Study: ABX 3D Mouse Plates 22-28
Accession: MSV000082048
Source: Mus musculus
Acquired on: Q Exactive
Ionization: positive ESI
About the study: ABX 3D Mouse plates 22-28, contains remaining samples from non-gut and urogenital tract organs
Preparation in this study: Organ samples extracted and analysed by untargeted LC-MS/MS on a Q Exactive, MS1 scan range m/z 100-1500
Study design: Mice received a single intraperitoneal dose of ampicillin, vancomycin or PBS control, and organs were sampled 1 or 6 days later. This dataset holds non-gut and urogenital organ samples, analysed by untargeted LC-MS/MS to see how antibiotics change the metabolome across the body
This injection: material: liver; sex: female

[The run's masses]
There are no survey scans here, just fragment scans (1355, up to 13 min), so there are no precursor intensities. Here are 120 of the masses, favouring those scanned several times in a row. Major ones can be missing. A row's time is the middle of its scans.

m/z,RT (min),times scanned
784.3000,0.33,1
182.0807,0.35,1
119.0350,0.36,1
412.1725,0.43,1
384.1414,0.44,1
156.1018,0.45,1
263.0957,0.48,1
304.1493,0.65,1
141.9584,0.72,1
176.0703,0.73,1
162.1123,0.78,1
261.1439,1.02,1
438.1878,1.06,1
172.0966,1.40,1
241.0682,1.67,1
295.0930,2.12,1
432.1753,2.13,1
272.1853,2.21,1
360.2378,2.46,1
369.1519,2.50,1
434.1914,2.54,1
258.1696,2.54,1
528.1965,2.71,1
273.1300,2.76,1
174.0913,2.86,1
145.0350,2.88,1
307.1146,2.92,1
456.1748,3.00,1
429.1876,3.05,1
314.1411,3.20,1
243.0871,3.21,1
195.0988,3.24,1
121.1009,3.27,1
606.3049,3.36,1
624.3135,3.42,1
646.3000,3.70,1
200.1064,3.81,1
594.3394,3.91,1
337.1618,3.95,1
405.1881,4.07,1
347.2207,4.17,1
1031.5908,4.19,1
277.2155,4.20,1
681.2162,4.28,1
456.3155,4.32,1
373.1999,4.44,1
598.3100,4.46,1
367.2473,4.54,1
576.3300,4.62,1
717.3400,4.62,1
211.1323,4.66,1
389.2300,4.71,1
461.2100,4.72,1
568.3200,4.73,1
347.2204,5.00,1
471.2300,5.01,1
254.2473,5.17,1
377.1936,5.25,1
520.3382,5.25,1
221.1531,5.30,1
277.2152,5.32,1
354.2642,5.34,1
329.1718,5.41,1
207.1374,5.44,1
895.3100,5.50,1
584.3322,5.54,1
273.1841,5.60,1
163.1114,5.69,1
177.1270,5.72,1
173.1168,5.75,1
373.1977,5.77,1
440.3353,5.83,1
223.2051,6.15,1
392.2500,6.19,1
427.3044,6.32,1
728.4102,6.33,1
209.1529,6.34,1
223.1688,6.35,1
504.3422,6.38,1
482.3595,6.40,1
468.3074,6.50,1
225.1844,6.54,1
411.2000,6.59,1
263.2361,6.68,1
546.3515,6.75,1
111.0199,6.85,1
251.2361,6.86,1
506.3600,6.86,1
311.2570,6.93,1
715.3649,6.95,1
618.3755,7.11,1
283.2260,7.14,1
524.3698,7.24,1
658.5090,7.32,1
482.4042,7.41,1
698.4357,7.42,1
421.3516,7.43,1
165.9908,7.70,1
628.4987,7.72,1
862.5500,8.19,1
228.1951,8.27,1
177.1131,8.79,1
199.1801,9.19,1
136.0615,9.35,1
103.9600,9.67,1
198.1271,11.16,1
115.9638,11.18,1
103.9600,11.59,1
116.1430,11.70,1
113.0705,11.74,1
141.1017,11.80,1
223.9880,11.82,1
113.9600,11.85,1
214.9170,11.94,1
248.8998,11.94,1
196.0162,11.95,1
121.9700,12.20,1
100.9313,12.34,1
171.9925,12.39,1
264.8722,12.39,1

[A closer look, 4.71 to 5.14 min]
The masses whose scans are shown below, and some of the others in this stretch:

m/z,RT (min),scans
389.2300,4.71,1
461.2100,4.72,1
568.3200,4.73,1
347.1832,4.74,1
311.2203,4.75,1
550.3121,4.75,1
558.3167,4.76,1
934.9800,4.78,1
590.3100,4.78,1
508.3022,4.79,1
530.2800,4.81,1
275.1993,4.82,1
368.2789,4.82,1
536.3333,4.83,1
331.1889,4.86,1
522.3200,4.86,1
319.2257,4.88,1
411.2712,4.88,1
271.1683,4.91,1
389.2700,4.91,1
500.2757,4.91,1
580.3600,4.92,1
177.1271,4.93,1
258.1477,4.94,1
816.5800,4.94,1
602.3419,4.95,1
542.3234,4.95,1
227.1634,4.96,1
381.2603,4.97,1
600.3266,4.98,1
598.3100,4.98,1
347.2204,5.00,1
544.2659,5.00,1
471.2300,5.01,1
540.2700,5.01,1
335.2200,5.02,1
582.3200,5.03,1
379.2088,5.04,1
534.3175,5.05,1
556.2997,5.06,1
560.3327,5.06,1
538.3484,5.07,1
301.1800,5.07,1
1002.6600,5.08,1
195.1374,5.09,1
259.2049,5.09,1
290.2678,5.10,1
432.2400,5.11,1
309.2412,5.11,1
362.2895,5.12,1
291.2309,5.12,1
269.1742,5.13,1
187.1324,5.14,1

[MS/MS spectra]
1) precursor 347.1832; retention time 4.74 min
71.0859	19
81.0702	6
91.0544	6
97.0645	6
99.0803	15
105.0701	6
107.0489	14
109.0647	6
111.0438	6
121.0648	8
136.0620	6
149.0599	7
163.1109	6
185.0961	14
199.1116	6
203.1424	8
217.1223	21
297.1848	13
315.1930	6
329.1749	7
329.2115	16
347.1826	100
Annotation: Tentative composition C18H28NaO5+. This scan alone may not settle the call. Confidence 0.74.
Fragment ions: 347.1826: C18H28NaO5+ precursor; 217.1223: C14H17O2+; 203.1424: C14H19O+; 185.0961: C13H13O+; 163.1109: C11H15O+; 149.0599: C9H9O2+; 121.0648: C8H9O+; 111.0438: C6H7O2+; 109.0647: C7H9O+; 107.0489: C7H7O+; 105.0701: C8H9+; 99.0803: C6H11O+; 97.0645: C6H9O+; 91.0544: C7H7+; 81.0702: C6H9+; 71.0859: C5H11+

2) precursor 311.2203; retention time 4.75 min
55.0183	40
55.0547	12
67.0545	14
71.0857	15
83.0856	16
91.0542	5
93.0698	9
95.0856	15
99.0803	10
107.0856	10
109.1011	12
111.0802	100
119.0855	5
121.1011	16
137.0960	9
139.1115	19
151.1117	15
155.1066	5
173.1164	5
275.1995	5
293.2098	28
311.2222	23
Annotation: The ion is C18H31O4+. Confidence 0.99.
Fragment ions: 311.2222: C18H31O4+ precursor; 293.2098: C18H29O3+ loss of H2O; 275.1995: C18H27O2+ loss of 2 H2O; 173.1164: C9H17O3+; 155.1066: C9H15O2+; 151.1117: C10H15O+; 139.1115: C9H15O+; 137.0960: C9H13O+; 121.1011: C9H13+; 119.0855: C9H11+; 111.0802: C7H11O+; 109.1011: C8H13+; 107.0856: C8H11+; 99.0803: C6H11O+; 95.0856: C7H11+; 93.0698: C7H9+; 91.0542: C7H7+; 83.0856: C6H11+; 71.0857: C5H11+; 67.0545: C5H7+; 55.0547: C4H7+; 55.0183: C3H3O+

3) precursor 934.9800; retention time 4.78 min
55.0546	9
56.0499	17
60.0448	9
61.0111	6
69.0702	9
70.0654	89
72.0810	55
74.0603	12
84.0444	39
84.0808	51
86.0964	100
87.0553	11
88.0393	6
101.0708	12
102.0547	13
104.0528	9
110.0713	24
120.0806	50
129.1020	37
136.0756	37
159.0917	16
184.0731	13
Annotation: Fragments with one fitting formula: 159.0917 C10H11N2+, 136.0756 C8H10NO+, 129.1020 C6H13N2O+, 120.0806 C8H10N+, 110.0713 C5H8N3+, 102.0547 C4H8NO2+, 101.0708 C4H9N2O+, 88.0393 C3H6NO2+, 87.0553 C3H7N2O+, 86.0964 C5H12N+, 84.0808 C5H10N+, 84.0444 C4H6NO+, 74.0603 C3H8NO+, 72.0810 C4H10N+, 70.0654 C4H8N+, 69.0702 C5H9+, 60.0448 C2H6NO+, 56.0499 C3H6N+, 55.0546 C4H7+.

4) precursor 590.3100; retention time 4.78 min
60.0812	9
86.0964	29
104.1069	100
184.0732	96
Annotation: Tentative composition C28H49NO10P+. Confidence 0.75.
Fragment ions: 184.0732: C5H15NO4P+; 104.1069: C5H14NO+; 86.0964: C5H12N+; 60.0812: C3H10N+

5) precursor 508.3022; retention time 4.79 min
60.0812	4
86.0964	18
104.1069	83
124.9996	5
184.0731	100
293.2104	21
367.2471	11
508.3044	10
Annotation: C24H47NO8P+; most likely C24H46NO8P as [M+H]+. No structure assigned. Confidence 0.83. Class: Glycerophospholipids.
Fragment ions: 508.3044: C24H47NO8P+ precursor; 367.2471: C21H35O5+; 293.2104: C18H29O3+; 184.0731: C5H15NO4P+; 124.9996: C2H6O4P+; 104.1069: C5H14NO+; 86.0964: C5H12N+; 60.0812: C3H10N+

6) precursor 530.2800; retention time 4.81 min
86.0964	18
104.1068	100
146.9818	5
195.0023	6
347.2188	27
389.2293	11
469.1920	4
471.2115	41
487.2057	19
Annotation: Fragments with one fitting formula: 104.1068 C5H14NO+, 86.0964 C5H12N+.

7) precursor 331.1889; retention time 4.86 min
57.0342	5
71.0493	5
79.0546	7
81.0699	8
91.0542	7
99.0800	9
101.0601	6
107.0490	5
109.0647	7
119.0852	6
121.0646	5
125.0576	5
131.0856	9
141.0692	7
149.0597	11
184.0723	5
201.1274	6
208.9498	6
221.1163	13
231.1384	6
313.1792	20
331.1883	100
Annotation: The ion is C20H27O4+. Confidence 0.94.
Fragment ions: 331.1883: C20H27O4+ precursor; 313.1792: C20H25O3+ loss of H2O; 231.1384: C15H19O2+; 221.1163: C13H17O3+; 201.1274: C14H17O+; 149.0597: C9H9O2+; 141.0692: C11H9+; 131.0856: C10H11+; 121.0646: C8H9O+; 119.0852: C9H11+; 109.0647: C7H9O+; 107.0490: C7H7O+; 101.0601: C5H9O2+; 99.0800: C6H11O+; 91.0542: C7H7+; 81.0699: C6H9+; 79.0546: C6H7+; 71.0493: C4H7O+; 57.0342: C3H5O+

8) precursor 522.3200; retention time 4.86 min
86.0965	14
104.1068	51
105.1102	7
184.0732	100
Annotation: Fragments with one fitting formula: 104.1068 C5H14NO+, 86.0965 C5H12N+.

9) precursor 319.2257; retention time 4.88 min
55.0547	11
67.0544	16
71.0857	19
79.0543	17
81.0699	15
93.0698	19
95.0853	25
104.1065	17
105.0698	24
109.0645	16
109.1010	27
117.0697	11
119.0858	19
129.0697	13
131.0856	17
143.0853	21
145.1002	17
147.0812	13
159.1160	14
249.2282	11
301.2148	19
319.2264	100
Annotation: The ion is C20H31O3+. Confidence 1.00.
Fragment ions: 319.2264: C20H31O3+ precursor; 301.2148: C20H29O2+ loss of H2O; 159.1160: C12H15+; 145.1002: C11H13+; 143.0853: C11H11+; 131.0856: C10H11+; 129.0697: C10H9+; 119.0858: C9H11+; 117.0697: C9H9+; 109.1010: C8H13+; 109.0645: C7H9O+; 105.0698: C8H9+; 95.0853: C7H11+; 93.0698: C7H9+; 81.0699: C6H9+; 79.0543: C6H7+; 71.0857: C5H11+; 67.0544: C5H7+; 55.0547: C4H7+

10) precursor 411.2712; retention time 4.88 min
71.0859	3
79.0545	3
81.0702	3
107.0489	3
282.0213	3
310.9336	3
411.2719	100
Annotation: Tentative composition C23H39O6+. Another ion of the same compound would help confirm this. Confidence 0.55.
Fragment ions: 411.2719: C23H39O6+ precursor; 107.0489: C7H7O+; 81.0702: C6H9+; 79.0545: C6H7+; 71.0859: C5H11+

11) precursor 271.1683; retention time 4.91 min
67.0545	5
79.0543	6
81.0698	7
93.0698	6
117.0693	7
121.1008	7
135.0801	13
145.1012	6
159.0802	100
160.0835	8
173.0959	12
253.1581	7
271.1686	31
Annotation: The ion is C18H23O2+. Confidence 1.00.
Fragment ions: 271.1686: C18H23O2+ precursor; 253.1581: C18H21O+ loss of H2O; 173.0959: C12H13O+ loss of C6H10O; 159.0802: C11H11O+; 145.1012: C11H13+; 135.0801: C9H11O+; 121.1008: C9H13+; 117.0693: C9H9+; 93.0698: C7H9+; 81.0698: C6H9+; 79.0543: C6H7+; 67.0545: C5H7+

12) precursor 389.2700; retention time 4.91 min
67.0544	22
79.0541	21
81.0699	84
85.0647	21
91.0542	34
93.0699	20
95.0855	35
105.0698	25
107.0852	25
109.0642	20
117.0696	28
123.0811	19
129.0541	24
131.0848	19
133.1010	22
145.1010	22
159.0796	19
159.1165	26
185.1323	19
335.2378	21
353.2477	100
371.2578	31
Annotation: Precursor loses 3 H2O to 335.2378. Fragments with one fitting formula: 159.1165 C12H15+, 145.1010 C11H13+, 133.1010 C10H13+, 131.0848 C10H11+, 129.0541 C6H9O3+, 117.0696 C9H9+, 107.0852 C8H11+, 105.0698 C8H9+, 95.0855 C7H11+, 93.0699 C7H9+, 91.0542 C7H7+, 85.0647 C5H9O+, 81.0699 C6H9+, 79.0541 C6H7+, 67.0544 C5H7+.

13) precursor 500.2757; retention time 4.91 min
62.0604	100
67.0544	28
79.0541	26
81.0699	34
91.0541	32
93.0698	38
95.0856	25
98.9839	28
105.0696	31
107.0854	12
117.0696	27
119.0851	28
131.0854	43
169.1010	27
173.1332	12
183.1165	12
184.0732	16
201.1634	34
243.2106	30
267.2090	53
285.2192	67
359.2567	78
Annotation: The ion is C25H43NO7P+. Confidence 1.00. Class: Glycerophospholipids.
Fragment ions: 359.2567: C23H35O3+; 267.2090: C13H32O3P+; 243.2106: C18H27+; 201.1634: C15H21+; 184.0732: C5H15NO4P+; 183.1165: C14H15+; 173.1332: C13H17+; 169.1010: C13H13+; 131.0854: C10H11+; 119.0851: C9H11+; 117.0696: C9H9+; 107.0854: C8H11+; 105.0696: C8H9+; 98.9839: H4O4P+; 95.0856: C7H11+; 93.0698: C7H9+; 91.0541: C7H7+; 81.0699: C6H9+; 79.0541: C6H7+; 67.0544: C5H7+; 62.0604: C2H8NO+

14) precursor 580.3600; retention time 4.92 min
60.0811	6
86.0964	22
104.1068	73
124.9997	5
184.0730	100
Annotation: C28H55NO9P+; most likely C28H54NO9P as [M+H]+. No structure assigned. Confidence 0.91. Class: Glycerophospholipids.
Fragment ions: 184.0730: C5H15NO4P+; 124.9997: C2H6O4P+; 104.1068: C5H14NO+; 86.0964: C5H12N+; 60.0811: C3H10N+

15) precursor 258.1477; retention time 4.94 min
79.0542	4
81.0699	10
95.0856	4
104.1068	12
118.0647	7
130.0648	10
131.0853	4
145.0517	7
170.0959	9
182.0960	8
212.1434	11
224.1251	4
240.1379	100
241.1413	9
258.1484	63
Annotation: C16H20NO2+; most likely C16H19NO2 as [M+H]+. No structure assigned. Confidence 0.80.
Fragment ions: 258.1484: C16H20NO2+ precursor; 240.1379: C16H18NO+ loss of H2O; 212.1434: C15H18N+ loss of CH2O2; 182.0960: C13H12N+ loss of C3H8O2; 170.0959: C12H12N+ loss of C4H8O2; 131.0853: C10H11+; 130.0648: C9H8N+; 118.0647: C8H8N+; 104.1068: C5H14NO+; 95.0856: C7H11+; 81.0699: C6H9+; 79.0542: C6H7+

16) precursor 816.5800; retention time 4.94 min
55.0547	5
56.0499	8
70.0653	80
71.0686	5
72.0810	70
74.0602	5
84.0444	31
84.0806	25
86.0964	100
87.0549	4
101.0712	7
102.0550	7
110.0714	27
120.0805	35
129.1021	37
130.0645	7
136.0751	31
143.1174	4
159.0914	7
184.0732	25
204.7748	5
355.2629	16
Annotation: Fragments with one fitting formula: 159.0914 C10H11N2+, 136.0751 C8H10NO+, 130.0645 C9H8N+, 129.1021 C6H13N2O+, 120.0805 C8H10N+, 110.0714 C5H8N3+, 102.0550 C4H8NO2+, 101.0712 C4H9N2O+, 86.0964 C5H12N+, 84.0806 C5H10N+, 84.0444 C4H6NO+, 72.0810 C4H10N+, 70.0653 C4H8N+, 56.0499 C3H6N+, 55.0547 C4H7+.

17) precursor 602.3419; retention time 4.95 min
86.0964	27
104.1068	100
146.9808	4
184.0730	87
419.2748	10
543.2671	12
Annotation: Elutes with scan 14, and together they fit one molecule, C28H54NO9P, as [M+H]+ there and [M+Na]+ here. A weak lead: PC 20:1;O, C28H54NO9P, [M+Na]+. Another ion of the same compound would help confirm this. Confidence 0.87.
Fragment ions: 543.2671: C25H45NaO9P+ loss of C3H9N; 419.2748: C23H40NaO5+; 146.9808: C2H5NaO4P+; 104.1068: C5H14NO+; 86.0964: C5H12N+

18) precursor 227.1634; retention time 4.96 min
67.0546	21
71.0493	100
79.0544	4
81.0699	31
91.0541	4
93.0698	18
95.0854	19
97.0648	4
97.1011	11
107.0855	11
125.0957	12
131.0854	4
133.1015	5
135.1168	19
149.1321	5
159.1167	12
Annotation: The ion is C13H23O3+. Confidence 0.99.
Fragment ions: 159.1167: C12H15+; 149.1321: C11H17+ loss of C2H6O3; 135.1168: C10H15+ loss of C3H8O3; 133.1015: C10H13+; 131.0854: C10H11+; 125.0957: C8H13O+; 107.0855: C8H11+; 97.1011: C7H13+; 97.0648: C6H9O+; 95.0854: C7H11+; 93.0698: C7H9+; 91.0541: C7H7+; 81.0699: C6H9+; 79.0544: C6H7+; 71.0493: C4H7O+; 67.0546: C5H7+

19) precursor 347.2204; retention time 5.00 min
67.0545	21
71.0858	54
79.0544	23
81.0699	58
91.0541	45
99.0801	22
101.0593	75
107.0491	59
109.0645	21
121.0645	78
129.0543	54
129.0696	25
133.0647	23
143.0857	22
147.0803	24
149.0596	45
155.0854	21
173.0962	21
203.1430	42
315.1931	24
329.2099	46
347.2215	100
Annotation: The ion is C21H31O4+. Confidence 0.99.
Fragment ions: 347.2215: C21H31O4+ precursor; 329.2099: C21H29O3+ loss of H2O; 203.1430: C14H19O+; 173.0962: C12H13O+; 155.0854: C12H11+; 149.0596: C9H9O2+; 147.0803: C10H11O+; 143.0857: C11H11+; 133.0647: C9H9O+; 129.0696: C10H9+; 129.0543: C6H9O3+; 121.0645: C8H9O+; 109.0645: C7H9O+; 107.0491: C7H7O+; 101.0593: C5H9O2+; 99.0801: C6H11O+; 91.0541: C7H7+; 81.0699: C6H9+; 79.0544: C6H7+; 71.0858: C5H11+; 67.0545: C5H7+

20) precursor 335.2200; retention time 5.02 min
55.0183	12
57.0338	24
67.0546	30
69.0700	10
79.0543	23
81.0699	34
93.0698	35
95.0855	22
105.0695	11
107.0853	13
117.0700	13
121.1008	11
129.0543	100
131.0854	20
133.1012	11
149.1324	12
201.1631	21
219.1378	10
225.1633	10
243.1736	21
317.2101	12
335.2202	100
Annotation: The ion is C20H31O4+. Confidence 0.98.
Fragment ions: 335.2202: C20H31O4+ precursor; 317.2101: C20H29O3+ loss of H2O; 243.1736: C17H23O+ loss of C3H8O3; 225.1633: C17H21+; 219.1378: C14H19O2+; 201.1631: C15H21+; 149.1324: C11H17+; 133.1012: C10H13+; 131.0854: C10H11+; 129.0543: C6H9O3+; 121.1008: C9H13+; 117.0700: C9H9+; 107.0853: C8H11+; 105.0695: C8H9+; 95.0855: C7H11+; 93.0698: C7H9+; 81.0699: C6H9+; 79.0543: C6H7+; 69.0700: C5H9+; 67.0546: C5H7+; 57.0338: C3H5O+; 55.0183: C3H3O+

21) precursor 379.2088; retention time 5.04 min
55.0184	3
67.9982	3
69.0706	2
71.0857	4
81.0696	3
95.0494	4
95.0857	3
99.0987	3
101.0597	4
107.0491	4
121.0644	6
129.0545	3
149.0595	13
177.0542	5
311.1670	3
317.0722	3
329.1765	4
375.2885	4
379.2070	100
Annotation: Fragments with one fitting formula: 129.0545 C6H9O3+, 121.0644 C8H9O+, 107.0491 C7H7O+, 101.0597 C5H9O2+, 95.0857 C7H11+, 95.0494 C6H7O+, 81.0696 C6H9+, 71.0857 C5H11+.

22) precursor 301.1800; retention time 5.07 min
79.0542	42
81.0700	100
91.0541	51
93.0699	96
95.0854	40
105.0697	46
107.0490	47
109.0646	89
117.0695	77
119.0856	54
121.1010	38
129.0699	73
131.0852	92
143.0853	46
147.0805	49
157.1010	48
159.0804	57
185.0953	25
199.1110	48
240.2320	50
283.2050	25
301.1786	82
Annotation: The ion is C19H25O3+. Confidence 0.96.
Fragment ions: 301.1786: C19H25O3+ precursor; 199.1110: C14H15O+; 185.0953: C13H13O+; 159.0804: C11H11O+; 157.1010: C12H13+; 147.0805: C10H11O+; 143.0853: C11H11+; 131.0852: C10H11+; 129.0699: C10H9+; 121.1010: C9H13+; 119.0856: C9H11+; 117.0695: C9H9+; 109.0646: C7H9O+; 107.0490: C7H7O+; 105.0697: C8H9+; 95.0854: C7H11+; 93.0699: C7H9+; 91.0541: C7H7+; 81.0700: C6H9+; 79.0542: C6H7+

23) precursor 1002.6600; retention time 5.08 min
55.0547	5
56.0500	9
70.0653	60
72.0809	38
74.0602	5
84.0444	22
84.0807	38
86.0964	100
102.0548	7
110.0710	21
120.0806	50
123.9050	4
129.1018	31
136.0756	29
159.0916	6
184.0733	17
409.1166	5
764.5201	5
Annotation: Fragments with one fitting formula: 159.0916 C10H11N2+, 136.0756 C8H10NO+, 129.1018 C6H13N2O+, 120.0806 C8H10N+, 110.0710 C5H8N3+, 102.0548 C4H8NO2+, 86.0964 C5H12N+, 84.0807 C5H10N+, 84.0444 C4H6NO+, 74.0602 C3H8NO+, 72.0809 C4H10N+, 70.0653 C4H8N+, 56.0500 C3H6N+.

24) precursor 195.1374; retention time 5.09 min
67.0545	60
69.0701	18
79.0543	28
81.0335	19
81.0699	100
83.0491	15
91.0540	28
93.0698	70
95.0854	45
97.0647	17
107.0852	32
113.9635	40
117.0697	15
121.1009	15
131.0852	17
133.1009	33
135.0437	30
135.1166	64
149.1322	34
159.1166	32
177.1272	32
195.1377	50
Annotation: The ion is C12H19O2+. Confidence 1.00.
Fragment ions: 195.1377: C12H19O2+ precursor; 177.1272: C12H17O+ loss of H2O; 159.1166: C12H15+ loss of 2 H2O; 149.1322: C11H17+ loss of CH2O2; 135.1166: C10H15+ loss of C2H4O2; 133.1009: C10H13+ loss of C2H6O2; 131.0852: C10H11+; 121.1009: C9H13+ loss of C3H6O2; 117.0697: C9H9+; 107.0852: C8H11+ loss of C4H8O2; 97.0647: C6H9O+ loss of C6H10O; 95.0854: C7H11+; 93.0698: C7H9+; 91.0540: C7H7+; 83.0491: C5H7O+; 81.0699: C6H9+; 81.0335: C5H5O+; 79.0543: C6H7+; 69.0701: C5H9+; 67.0545: C5H7+

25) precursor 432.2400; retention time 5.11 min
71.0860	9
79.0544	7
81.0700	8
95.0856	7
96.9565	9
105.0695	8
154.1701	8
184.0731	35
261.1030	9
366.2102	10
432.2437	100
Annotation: Fragments with one fitting formula: 105.0695 C8H9+, 95.0856 C7H11+, 81.0700 C6H9+, 79.0544 C6H7+, 71.0860 C5H11+. Ranked ion formulas (unconfirmed): C21H38NO6S+, score 0.34.

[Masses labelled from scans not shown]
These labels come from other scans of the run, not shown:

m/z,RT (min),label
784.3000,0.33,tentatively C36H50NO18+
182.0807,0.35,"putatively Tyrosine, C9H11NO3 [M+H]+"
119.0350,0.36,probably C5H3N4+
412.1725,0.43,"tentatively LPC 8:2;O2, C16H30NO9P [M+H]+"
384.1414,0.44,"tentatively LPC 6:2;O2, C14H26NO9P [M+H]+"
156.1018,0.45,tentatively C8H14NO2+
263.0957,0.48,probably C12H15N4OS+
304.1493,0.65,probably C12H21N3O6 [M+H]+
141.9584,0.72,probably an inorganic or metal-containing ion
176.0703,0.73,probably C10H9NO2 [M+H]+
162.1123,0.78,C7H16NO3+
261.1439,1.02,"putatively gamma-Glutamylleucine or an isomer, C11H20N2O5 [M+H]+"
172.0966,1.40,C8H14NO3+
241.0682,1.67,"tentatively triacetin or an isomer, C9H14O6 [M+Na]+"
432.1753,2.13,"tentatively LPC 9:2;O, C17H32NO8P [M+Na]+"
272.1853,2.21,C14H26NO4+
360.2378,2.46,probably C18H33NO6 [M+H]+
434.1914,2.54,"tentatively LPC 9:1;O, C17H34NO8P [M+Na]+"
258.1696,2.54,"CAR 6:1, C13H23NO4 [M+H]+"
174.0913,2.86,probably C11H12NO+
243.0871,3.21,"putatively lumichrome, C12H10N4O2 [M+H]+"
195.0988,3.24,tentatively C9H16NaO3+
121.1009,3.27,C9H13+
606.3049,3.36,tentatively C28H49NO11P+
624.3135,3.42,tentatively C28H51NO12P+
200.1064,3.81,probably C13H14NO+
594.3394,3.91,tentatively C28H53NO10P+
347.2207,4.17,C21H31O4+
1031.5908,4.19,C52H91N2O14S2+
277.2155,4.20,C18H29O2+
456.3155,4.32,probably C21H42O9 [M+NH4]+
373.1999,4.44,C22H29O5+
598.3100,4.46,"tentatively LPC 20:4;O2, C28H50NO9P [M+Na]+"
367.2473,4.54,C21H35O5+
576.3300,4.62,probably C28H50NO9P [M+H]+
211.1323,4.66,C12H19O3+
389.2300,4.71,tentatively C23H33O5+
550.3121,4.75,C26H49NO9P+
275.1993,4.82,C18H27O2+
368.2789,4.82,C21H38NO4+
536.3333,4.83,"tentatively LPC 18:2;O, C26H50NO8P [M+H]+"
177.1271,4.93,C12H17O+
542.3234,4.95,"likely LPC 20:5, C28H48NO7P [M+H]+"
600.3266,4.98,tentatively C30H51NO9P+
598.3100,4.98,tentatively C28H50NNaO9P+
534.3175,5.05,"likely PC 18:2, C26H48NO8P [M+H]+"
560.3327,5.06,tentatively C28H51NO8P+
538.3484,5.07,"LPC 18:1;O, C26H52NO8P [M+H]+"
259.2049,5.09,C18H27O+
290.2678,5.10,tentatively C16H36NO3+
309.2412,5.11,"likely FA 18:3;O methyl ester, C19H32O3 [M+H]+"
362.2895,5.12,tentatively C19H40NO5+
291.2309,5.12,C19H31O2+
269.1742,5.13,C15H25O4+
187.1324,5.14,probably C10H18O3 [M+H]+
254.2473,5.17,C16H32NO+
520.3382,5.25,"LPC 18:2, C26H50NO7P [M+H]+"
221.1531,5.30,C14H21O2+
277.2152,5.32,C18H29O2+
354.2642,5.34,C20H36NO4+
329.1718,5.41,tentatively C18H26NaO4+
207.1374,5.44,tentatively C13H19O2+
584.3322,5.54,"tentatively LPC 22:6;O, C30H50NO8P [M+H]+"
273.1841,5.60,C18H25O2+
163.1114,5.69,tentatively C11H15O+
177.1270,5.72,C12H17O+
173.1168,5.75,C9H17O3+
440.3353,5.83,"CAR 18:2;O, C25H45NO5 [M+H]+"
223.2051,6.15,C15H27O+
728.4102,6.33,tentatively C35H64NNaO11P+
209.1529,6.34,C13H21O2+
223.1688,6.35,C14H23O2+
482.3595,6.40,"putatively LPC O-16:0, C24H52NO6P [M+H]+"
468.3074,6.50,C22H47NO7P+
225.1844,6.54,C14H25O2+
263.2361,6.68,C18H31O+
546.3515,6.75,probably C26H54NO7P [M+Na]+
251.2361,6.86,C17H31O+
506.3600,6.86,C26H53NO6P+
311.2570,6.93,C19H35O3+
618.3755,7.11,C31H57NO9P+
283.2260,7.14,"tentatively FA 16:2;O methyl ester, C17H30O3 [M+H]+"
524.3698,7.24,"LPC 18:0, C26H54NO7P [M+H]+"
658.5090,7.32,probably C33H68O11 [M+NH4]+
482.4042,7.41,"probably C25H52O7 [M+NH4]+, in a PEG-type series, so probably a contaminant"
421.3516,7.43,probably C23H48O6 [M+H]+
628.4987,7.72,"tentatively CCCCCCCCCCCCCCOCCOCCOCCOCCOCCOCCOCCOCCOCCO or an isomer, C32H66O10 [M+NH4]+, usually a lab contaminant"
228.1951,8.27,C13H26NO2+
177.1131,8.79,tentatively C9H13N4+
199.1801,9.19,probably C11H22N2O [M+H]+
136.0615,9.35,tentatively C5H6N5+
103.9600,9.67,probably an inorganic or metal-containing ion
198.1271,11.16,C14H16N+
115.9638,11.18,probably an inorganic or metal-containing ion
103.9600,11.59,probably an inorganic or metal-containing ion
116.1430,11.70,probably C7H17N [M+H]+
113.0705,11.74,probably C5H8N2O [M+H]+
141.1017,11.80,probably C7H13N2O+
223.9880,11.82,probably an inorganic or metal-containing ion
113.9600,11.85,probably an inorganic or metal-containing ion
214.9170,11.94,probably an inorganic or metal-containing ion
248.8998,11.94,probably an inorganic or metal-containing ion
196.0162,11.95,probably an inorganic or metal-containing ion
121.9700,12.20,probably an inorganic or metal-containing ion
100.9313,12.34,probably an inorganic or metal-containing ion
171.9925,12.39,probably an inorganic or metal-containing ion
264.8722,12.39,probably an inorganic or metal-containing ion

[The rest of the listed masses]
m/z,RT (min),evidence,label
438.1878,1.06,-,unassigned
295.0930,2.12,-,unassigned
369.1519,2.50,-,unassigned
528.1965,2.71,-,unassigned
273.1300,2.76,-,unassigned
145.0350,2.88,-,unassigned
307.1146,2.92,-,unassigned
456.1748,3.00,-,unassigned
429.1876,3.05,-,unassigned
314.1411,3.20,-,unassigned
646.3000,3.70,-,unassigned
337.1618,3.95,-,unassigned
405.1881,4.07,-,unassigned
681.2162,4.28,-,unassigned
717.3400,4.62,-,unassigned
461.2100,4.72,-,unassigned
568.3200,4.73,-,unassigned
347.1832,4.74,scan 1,tentatively C18H28NaO5+
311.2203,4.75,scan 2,C18H31O4+
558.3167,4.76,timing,probably [M+Na]+ of the molecule that gives 536.3333 (tentatively LPC 18:2;O)
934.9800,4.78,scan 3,unassigned
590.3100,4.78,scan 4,tentatively C28H49NO10P+
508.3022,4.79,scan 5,probably C24H46NO8P [M+H]+
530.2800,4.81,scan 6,unassigned
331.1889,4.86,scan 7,C20H27O4+
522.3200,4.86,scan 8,unassigned
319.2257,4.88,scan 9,C20H31O3+
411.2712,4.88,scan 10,tentatively C23H39O6+
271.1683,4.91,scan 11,C18H23O2+
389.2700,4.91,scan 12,unassigned
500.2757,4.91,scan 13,C25H43NO7P+
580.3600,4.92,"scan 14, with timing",probably [M+H]+ of the molecule that gives 602.3419 (tentatively PC 20:1;O)
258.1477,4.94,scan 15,probably C16H19NO2 [M+H]+
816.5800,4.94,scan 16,unassigned
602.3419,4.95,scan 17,"tentatively PC 20:1;O, C28H54NO9P [M+Na]+"
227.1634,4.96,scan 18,C13H23O3+
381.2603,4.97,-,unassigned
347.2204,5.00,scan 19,C21H31O4+
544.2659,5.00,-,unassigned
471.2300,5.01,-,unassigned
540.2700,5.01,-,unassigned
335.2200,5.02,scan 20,C20H31O4+
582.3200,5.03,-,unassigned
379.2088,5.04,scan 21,unassigned
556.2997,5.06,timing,probably [M+Na]+ of the molecule that gives 534.3175 (likely PC 18:2)
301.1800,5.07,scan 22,C19H25O3+
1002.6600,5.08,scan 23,unassigned
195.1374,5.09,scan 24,C12H19O2+
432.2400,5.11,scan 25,unassigned
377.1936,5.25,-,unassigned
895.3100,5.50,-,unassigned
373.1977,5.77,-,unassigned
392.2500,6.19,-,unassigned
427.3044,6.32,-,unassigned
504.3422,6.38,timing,probably [M+Na]+ of the molecule that gives 482.3595 (putatively LPC O-16:0)
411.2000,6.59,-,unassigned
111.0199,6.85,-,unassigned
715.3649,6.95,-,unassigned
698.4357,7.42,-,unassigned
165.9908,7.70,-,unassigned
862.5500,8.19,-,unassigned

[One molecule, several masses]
- At 4.83 min, 2 masses probably come from one molecule, tentatively LPC 18:2;O (C26H50NO8P): 536.3333 [M+H]+ and 558.3167 [M+Na]+.
- At 4.95 min, 2 masses probably come from one molecule, tentatively PC 20:1;O (C28H54NO9P): 602.3419 [M+Na]+ and 580.3600 [M+H]+.
- At 5.05 min, 2 masses probably come from one molecule, likely PC 18:2 (C26H48NO8P): 534.3175 [M+H]+ and 556.2997 [M+Na]+.
- At 6.40 min, 2 masses probably come from one molecule, putatively LPC O-16:0 (C24H52NO6P): 482.3595 [M+H]+ and 504.3422 [M+Na]+.